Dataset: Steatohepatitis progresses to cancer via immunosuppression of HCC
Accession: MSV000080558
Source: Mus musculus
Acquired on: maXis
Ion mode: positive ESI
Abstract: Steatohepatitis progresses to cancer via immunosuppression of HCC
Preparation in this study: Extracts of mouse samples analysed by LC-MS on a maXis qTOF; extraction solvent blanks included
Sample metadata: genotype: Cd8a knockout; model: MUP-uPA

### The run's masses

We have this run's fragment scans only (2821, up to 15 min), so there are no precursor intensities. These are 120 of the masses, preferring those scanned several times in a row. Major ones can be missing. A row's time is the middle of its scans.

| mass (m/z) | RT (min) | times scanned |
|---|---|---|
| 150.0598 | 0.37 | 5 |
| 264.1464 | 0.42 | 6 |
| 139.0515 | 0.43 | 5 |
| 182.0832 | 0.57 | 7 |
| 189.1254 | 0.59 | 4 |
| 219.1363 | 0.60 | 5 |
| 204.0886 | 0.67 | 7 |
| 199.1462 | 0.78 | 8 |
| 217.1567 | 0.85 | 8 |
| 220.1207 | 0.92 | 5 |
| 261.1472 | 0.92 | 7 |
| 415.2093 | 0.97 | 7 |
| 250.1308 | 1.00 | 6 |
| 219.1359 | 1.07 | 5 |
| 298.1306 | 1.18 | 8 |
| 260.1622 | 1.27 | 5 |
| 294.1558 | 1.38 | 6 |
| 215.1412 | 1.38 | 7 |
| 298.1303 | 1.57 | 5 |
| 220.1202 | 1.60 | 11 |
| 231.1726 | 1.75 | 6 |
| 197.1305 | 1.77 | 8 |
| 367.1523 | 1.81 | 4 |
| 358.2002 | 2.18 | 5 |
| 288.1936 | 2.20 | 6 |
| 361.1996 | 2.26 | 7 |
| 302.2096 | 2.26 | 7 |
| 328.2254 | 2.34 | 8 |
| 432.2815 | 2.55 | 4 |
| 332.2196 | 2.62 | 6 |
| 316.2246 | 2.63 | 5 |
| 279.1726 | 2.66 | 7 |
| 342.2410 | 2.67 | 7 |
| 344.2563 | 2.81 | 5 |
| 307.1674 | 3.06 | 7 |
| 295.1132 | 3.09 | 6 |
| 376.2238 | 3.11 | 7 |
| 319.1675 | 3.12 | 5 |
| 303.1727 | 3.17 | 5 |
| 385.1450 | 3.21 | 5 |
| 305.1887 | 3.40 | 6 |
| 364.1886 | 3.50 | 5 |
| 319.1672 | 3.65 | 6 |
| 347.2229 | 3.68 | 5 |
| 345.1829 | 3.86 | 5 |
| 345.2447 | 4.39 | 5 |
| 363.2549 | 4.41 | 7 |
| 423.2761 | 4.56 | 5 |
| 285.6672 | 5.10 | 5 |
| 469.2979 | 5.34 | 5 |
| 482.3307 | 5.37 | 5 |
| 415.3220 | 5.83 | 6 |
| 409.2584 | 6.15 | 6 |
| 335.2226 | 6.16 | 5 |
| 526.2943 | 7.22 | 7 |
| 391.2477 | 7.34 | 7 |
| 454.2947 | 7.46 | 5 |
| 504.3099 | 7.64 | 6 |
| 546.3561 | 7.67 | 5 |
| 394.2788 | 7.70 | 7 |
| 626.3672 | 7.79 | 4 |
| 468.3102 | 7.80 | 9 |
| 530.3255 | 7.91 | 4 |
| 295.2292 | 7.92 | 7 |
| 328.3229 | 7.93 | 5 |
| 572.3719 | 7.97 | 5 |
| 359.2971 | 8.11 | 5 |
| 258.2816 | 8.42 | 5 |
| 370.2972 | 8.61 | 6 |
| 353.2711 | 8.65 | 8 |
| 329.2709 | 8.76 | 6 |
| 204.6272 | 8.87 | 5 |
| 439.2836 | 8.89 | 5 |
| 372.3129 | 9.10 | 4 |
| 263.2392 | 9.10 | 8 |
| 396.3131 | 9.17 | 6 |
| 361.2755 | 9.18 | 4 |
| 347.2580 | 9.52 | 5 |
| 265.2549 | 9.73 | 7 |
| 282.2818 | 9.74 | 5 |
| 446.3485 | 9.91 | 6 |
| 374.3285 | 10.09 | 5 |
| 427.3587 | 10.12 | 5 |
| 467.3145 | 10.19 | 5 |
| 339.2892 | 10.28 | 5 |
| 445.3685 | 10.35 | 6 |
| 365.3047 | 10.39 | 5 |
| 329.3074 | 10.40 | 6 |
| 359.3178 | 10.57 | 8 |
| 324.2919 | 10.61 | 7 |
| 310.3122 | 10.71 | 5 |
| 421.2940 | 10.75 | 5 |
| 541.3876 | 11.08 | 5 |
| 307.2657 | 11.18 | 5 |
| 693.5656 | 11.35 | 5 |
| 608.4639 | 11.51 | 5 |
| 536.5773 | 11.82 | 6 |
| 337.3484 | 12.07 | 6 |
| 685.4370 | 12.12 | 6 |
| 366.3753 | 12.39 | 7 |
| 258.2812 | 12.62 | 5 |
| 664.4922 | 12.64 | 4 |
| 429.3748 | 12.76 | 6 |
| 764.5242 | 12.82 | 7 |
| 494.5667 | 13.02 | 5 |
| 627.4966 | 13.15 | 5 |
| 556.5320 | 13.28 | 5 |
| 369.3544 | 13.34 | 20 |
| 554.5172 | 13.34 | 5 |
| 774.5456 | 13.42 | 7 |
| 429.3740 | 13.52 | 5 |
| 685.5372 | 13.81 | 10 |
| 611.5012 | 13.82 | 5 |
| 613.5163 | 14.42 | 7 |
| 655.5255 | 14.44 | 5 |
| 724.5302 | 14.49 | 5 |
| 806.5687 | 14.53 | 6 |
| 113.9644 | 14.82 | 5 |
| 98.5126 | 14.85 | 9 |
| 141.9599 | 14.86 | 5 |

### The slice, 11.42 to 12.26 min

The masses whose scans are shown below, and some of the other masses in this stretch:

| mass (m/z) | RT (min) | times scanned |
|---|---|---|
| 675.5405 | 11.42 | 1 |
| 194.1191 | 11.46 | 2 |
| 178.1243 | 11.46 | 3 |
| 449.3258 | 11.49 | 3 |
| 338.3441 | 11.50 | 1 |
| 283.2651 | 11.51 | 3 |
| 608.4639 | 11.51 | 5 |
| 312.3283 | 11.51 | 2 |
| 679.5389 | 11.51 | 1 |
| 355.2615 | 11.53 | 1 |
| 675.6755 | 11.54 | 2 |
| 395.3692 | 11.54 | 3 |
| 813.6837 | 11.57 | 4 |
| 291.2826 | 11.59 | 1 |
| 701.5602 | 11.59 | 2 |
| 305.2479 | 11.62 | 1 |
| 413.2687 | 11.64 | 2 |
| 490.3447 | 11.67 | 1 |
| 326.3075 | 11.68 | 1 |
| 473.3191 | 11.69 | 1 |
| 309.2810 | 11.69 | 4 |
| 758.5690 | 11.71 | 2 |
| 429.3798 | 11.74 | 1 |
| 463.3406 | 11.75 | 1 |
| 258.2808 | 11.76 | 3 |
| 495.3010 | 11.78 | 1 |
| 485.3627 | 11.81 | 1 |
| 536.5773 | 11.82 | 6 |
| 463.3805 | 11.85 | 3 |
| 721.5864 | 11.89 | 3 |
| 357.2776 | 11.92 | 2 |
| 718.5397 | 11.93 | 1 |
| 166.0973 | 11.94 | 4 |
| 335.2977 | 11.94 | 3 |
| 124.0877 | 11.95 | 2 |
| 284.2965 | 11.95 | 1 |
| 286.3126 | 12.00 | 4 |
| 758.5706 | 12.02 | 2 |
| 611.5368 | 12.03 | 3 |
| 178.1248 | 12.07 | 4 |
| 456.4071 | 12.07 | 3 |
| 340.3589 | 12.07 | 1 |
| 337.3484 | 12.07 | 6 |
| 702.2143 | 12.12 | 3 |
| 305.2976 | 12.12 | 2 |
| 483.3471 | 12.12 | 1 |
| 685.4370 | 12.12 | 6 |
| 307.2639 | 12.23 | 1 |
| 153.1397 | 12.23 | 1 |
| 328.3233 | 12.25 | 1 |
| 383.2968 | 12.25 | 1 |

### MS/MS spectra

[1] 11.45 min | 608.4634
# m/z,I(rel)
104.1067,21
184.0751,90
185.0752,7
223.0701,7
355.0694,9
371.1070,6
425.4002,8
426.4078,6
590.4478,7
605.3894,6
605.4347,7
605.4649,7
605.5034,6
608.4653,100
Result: Likely formula C32H66NO7P ([M+H]+, ion C32H67NO7P+). Estimated probability 0.84. Likely class: Glycerophospholipids.
Peaks: 104.1067: C5H14NO+ | 425.4002: C27H53O3+ | 608.4653: C32H67NO7P+ precursor

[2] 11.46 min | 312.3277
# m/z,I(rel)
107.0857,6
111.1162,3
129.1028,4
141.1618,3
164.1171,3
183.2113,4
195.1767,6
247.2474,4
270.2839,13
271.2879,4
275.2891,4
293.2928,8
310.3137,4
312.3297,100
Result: Best ion formula, uncertain: C20H42NO+.

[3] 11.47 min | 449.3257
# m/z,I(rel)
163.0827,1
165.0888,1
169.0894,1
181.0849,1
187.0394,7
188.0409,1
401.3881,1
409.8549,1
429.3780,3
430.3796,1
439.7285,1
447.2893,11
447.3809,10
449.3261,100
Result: Best ion formula, uncertain: C25H46NaO5+. This ion alone may not settle the call.

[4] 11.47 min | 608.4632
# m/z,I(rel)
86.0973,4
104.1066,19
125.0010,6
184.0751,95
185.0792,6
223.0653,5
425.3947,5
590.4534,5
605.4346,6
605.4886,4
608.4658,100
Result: Likely the lipid LPC 24:0 (C32H66NO7P, [M+H]+). Estimated probability 0.74.
Peaks: 86.0973: C5H12N+ | 104.1066: C5H14NO+ | 125.0010: C2H6O4P+ | 590.4534: C32H65NO6P+ loss of H2O | 608.4658: C32H67NO7P+ precursor

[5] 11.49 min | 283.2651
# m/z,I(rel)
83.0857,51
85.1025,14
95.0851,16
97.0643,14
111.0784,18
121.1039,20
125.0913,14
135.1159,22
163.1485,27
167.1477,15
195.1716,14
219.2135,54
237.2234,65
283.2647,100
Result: Likely formula C18H34O2 ([M+H]+, ion C18H35O2+). Estimated probability 0.81. Likely class: Fatty Acyls.
Peaks: 83.0857: C6H11+ | 85.1025: C6H13+ | 95.0851: C7H11+ | 97.0643: C6H9O+ | 135.1159: C10H15+ | 219.2135: C16H27+ | 237.2234: C16H29O+ loss of C2H6O | 283.2647: C18H35O2+ precursor

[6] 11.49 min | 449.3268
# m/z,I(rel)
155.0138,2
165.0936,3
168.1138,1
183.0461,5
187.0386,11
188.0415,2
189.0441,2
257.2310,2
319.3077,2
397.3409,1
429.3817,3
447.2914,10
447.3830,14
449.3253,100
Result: Best ion formula, uncertain: C25H46NaO5+. This ion alone may not settle the call.

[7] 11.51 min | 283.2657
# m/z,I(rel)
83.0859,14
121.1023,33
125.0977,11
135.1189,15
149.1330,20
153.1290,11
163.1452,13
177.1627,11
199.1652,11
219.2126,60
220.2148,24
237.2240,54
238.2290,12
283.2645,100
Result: Likely formula C18H34O2 ([M+H]+, ion C18H35O2+). Estimated probability 0.81.
Peaks: 83.0859: C6H11+ | 121.1023: C9H13+ | 125.0977: C8H13O+ | 135.1189: C10H15+ | 149.1330: C11H17+ | 153.1290: C10H17O+ | 219.2126: C16H27+ | 237.2240: C16H29O+ loss of C2H6O | 283.2645: C18H35O2+ precursor

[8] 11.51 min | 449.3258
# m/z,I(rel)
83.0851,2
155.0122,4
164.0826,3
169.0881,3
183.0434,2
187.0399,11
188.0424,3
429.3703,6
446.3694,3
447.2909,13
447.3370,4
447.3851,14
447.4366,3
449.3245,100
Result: Best ion formula, uncertain: C25H46NaO5+. This ion alone may not settle the call.

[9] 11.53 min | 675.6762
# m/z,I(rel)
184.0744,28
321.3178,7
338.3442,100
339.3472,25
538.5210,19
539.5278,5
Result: Likely the lipid FA 22:1 amide (C22H43NO, [2M+H]+). This ion alone may not settle the call. Estimated probability 0.72.
Peaks: 321.3178: C22H41O+ | 338.3442: C22H44NO+

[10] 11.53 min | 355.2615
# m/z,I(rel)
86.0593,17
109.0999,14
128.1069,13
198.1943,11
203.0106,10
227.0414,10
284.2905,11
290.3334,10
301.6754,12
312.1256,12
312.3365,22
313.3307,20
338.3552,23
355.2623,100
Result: Best ion formula, uncertain: C22H36NaO2+. This scan alone may not settle the call.

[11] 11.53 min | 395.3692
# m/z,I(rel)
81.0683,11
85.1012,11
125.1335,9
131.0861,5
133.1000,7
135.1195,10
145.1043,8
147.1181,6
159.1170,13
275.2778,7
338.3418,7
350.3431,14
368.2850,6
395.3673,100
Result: Fragments with one fitting formula: 135.1195 C10H15+, 125.1335 C9H17+, 85.1012 C6H13+. No formula scored well. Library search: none.

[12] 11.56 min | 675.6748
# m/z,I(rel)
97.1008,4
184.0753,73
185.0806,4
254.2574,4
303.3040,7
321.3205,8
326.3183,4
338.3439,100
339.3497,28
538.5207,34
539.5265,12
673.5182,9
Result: Possibly a dimer of the ion at 338.3439. Candidate ion formulas, none certain: C44H87N2O2+, score 0.14. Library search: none.

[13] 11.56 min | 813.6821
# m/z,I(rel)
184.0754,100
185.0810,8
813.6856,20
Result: Likely the lipid SM 42:2;O2 (C47H93N2O6P, [M+H]+). This scan alone may not settle the call. Estimated probability 0.74.

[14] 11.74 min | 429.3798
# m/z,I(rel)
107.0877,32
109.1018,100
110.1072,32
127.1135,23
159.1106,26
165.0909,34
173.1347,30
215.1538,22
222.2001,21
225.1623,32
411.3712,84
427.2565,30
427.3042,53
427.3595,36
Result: Composition C29H49O2+; not identified further. This scan alone may not settle the call.

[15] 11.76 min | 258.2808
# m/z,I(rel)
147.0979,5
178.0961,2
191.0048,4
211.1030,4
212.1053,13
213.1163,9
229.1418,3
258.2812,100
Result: Best ion formula, uncertain: C16H36NO+. This scan alone may not settle the call.

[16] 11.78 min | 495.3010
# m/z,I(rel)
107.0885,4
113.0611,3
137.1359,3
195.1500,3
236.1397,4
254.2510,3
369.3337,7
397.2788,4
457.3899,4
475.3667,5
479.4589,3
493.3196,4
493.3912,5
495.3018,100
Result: Composition C29H45NaO3P+; not identified further. This ion alone may not settle the call.

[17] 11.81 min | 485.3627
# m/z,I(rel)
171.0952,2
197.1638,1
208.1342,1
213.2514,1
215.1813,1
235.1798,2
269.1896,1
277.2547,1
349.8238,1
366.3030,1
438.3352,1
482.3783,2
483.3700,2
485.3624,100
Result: Best ion formula, uncertain: C29H50NaO4+. This ion alone may not settle the call.

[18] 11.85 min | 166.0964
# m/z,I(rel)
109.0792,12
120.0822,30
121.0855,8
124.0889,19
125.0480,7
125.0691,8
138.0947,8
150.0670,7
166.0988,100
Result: Best ion formula, uncertain: C8H12N3O+. This scan alone may not settle the call.

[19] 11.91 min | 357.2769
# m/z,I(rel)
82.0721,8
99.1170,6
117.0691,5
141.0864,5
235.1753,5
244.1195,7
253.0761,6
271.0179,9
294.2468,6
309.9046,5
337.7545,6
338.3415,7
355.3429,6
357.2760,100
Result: Best ion formula, uncertain: C22H38NaO2+. This ion alone may not settle the call.

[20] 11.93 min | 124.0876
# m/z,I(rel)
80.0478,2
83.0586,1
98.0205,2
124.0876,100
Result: Composition C6H10N3+; not identified further. This scan alone may not settle the call.

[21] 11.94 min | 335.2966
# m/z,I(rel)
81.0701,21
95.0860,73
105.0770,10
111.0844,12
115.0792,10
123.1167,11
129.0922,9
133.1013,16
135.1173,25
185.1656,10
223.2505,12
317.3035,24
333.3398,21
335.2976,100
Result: A weak lead: FA 22:3, C22H38O2, [M+H]+. Estimated probability 0.56.
Peaks: 81.0701: C6H9+ | 95.0860: C7H11+ | 123.1167: C9H15+ | 129.0922: C7H13O2+ | 133.1013: C10H13+ | 135.1173: C10H15+ | 335.2976: C22H39O2+ precursor

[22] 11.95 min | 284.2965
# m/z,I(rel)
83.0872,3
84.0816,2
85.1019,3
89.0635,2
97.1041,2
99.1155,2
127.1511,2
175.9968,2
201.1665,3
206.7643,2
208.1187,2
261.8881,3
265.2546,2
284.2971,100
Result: Composition C18H38NO+; not identified further.

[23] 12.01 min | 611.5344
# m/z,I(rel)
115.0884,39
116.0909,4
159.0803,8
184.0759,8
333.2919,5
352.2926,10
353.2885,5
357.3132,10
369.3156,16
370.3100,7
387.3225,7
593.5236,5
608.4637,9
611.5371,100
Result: [M+H]+ of C36H70N2O5; a weak lead is NAOrn 15:0/16:0, CCCCCCCCCCCCCCC(=O)OC(CCCCCCCC)CCCCCCC(=O)NC(CCCN)C(=O)O or something close to it. Estimated probability 0.58.
Peaks: 115.0884: C5H11N2O+ | 159.0803: C11H11O+ | 184.0759: C12H10NO+ | 333.2919: C21H37N2O+ | 357.3132: C20H41N2O3+ | 369.3156: C21H41N2O3+ | 387.3225: C21H43N2O4+ | 593.5236: C36H69N2O4+ loss of H2O | 611.5371: C36H71N2O5+ precursor

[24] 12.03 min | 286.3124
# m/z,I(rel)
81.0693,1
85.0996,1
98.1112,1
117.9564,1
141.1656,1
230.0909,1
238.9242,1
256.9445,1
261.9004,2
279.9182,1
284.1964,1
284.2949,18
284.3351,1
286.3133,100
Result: Composition C18H40NO+; not identified further. This scan alone may not settle the call.

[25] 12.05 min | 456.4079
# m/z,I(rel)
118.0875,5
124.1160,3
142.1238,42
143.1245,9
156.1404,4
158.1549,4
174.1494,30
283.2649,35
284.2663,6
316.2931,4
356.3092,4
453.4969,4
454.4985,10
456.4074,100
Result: Best ion formula, uncertain: C27H54NO4+. Estimated probability 0.62.
Peaks: 118.0875: C5H12NO2+ | 142.1238: C8H16NO+ | 156.1404: C9H18NO+ | 158.1549: C9H20NO+ | 174.1494: C9H20NO2+ | 283.2649: C18H35O2+ | 456.4074: C27H54NO4+ precursor

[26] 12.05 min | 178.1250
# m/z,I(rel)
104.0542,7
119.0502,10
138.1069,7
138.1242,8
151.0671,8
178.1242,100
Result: Best ion formula, uncertain: C11H16NO+. This scan alone may not settle the call.

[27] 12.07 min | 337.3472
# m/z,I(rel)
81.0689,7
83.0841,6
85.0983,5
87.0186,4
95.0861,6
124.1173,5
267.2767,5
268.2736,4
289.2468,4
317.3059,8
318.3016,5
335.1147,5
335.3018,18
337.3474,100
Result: Best ion formula, uncertain: C23H45O+. This ion alone may not settle the call.

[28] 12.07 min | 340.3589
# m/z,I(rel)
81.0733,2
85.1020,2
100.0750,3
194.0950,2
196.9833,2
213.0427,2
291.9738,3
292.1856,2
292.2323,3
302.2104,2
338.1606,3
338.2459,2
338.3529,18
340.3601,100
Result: Composition C22H46NO+; not identified further. This scan alone may not settle the call.

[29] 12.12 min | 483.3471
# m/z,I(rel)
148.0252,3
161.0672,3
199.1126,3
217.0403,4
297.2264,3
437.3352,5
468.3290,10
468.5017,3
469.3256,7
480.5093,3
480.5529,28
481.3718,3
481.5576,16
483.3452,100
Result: Best ion formula, uncertain: C31H47O4+. This scan alone may not settle the call.

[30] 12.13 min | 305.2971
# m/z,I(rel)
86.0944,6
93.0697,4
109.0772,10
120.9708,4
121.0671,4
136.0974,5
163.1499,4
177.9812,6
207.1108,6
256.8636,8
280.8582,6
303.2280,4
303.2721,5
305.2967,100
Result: Best ion formula, uncertain: C20H37N2+. This scan alone may not settle the call.

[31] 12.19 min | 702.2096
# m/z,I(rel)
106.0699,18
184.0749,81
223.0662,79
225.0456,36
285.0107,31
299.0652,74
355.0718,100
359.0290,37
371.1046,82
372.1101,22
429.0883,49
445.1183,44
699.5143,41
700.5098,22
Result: Likely siloxane background ion. This scan alone may not settle the call. Estimated probability 0.87.

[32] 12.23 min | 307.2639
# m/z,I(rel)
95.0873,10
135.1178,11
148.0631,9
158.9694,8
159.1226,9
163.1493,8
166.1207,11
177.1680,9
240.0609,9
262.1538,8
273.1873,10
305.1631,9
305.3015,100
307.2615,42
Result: Best ion formula, uncertain: C18H36NaO2+. This ion alone may not settle the call. Much of the strong signal is not assigned to this ion.

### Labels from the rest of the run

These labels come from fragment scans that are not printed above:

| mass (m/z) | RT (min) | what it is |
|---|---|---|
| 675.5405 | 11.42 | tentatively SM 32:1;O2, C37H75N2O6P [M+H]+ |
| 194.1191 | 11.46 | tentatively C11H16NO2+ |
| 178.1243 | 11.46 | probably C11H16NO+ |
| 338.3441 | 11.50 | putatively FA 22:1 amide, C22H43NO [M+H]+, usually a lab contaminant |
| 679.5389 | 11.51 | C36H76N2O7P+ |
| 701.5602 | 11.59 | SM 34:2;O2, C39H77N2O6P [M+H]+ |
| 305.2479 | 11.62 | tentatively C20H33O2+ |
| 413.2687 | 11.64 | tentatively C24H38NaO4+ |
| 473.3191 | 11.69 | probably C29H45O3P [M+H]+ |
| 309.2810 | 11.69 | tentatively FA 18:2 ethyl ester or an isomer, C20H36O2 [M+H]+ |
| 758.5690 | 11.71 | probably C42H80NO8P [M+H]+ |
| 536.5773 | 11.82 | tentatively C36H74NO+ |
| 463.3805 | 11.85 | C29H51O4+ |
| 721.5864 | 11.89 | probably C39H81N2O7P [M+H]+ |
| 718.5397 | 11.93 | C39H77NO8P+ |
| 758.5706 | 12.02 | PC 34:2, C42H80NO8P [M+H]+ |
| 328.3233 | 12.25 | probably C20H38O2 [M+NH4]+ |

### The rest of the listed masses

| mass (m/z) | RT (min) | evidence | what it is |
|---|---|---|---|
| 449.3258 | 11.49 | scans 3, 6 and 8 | tentatively C25H46NaO5+ |
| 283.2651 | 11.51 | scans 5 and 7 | probably C18H34O2 [M+H]+ |
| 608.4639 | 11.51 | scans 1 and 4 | likely LPC 24:0, C32H66NO7P [M+H]+ |
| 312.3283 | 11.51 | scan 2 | tentatively C20H42NO+ |
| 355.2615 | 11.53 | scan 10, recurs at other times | tentatively C22H36NaO2+ (perhaps background, or a peak's tail) |
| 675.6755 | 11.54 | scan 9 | likely FA 22:1 amide, C22H43NO [2M+H]+, usually a lab contaminant |
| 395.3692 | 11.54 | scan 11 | unassigned |
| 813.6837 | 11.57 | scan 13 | likely SM 42:2;O2, C47H93N2O6P [M+H]+ |
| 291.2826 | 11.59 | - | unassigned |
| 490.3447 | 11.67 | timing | probably [M+NH4]+ of the molecule that gives 473.3191 (C29H45O3P) |
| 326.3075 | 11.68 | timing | probably [M+NH4]+ of the molecule that gives 309.2810 (tentatively FA 18:2 ethyl ester or an isomer) |
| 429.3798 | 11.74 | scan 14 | probably C29H49O2+ |
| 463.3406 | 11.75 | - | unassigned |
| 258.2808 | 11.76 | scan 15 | tentatively C16H36NO+ |
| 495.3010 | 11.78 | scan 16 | probably C29H45NaO3P+ |
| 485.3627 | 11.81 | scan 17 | tentatively C29H50NaO4+ |
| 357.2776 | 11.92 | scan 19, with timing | probably [M+Na]+ of the molecule that gives 335.2977 (tentatively FA 22:3) |
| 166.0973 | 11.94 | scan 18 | tentatively C8H12N3O+ |
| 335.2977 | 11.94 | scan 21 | tentatively FA 22:3, C22H38O2 [M+H]+ |
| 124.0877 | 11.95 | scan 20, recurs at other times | probably C6H10N3+ (perhaps background, or a peak's tail) |
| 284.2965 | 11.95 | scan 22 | probably C18H38NO+ |
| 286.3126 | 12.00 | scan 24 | probably C18H40NO+ |
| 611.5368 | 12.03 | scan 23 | tentatively NAOrn 15:0/16:0 or an isomer, C36H70N2O5 [M+H]+ |
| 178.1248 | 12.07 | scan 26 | tentatively C11H16NO+ |
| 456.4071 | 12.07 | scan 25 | tentatively C27H54NO4+ |
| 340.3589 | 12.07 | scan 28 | probably C22H46NO+ |
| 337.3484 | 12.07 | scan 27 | tentatively C23H45O+ |
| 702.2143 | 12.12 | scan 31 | probably a siloxane background ion |
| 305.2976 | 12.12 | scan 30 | tentatively C20H37N2+ |
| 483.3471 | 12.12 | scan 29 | tentatively C31H47O4+ |
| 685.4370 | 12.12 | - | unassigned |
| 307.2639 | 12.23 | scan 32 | tentatively C18H36NaO2+ (the spectrum may be mixed) |
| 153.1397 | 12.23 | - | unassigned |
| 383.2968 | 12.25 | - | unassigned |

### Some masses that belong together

- At 11.69 min, 2 masses probably come from one molecule, C29H45O3P: 473.3191 [M+H]+ and 490.3447 [M+NH4]+.
- At 11.69 min, 2 masses probably come from one molecule, tentatively FA 18:2 ethyl ester or an isomer (C20H36O2): 309.2810 [M+H]+ and 326.3075 [M+NH4]+.
- At 11.94 min, 2 masses probably come from one molecule, tentatively FA 22:3 (C22H38O2): 335.2977 [M+H]+ and 357.2776 [M+Na]+.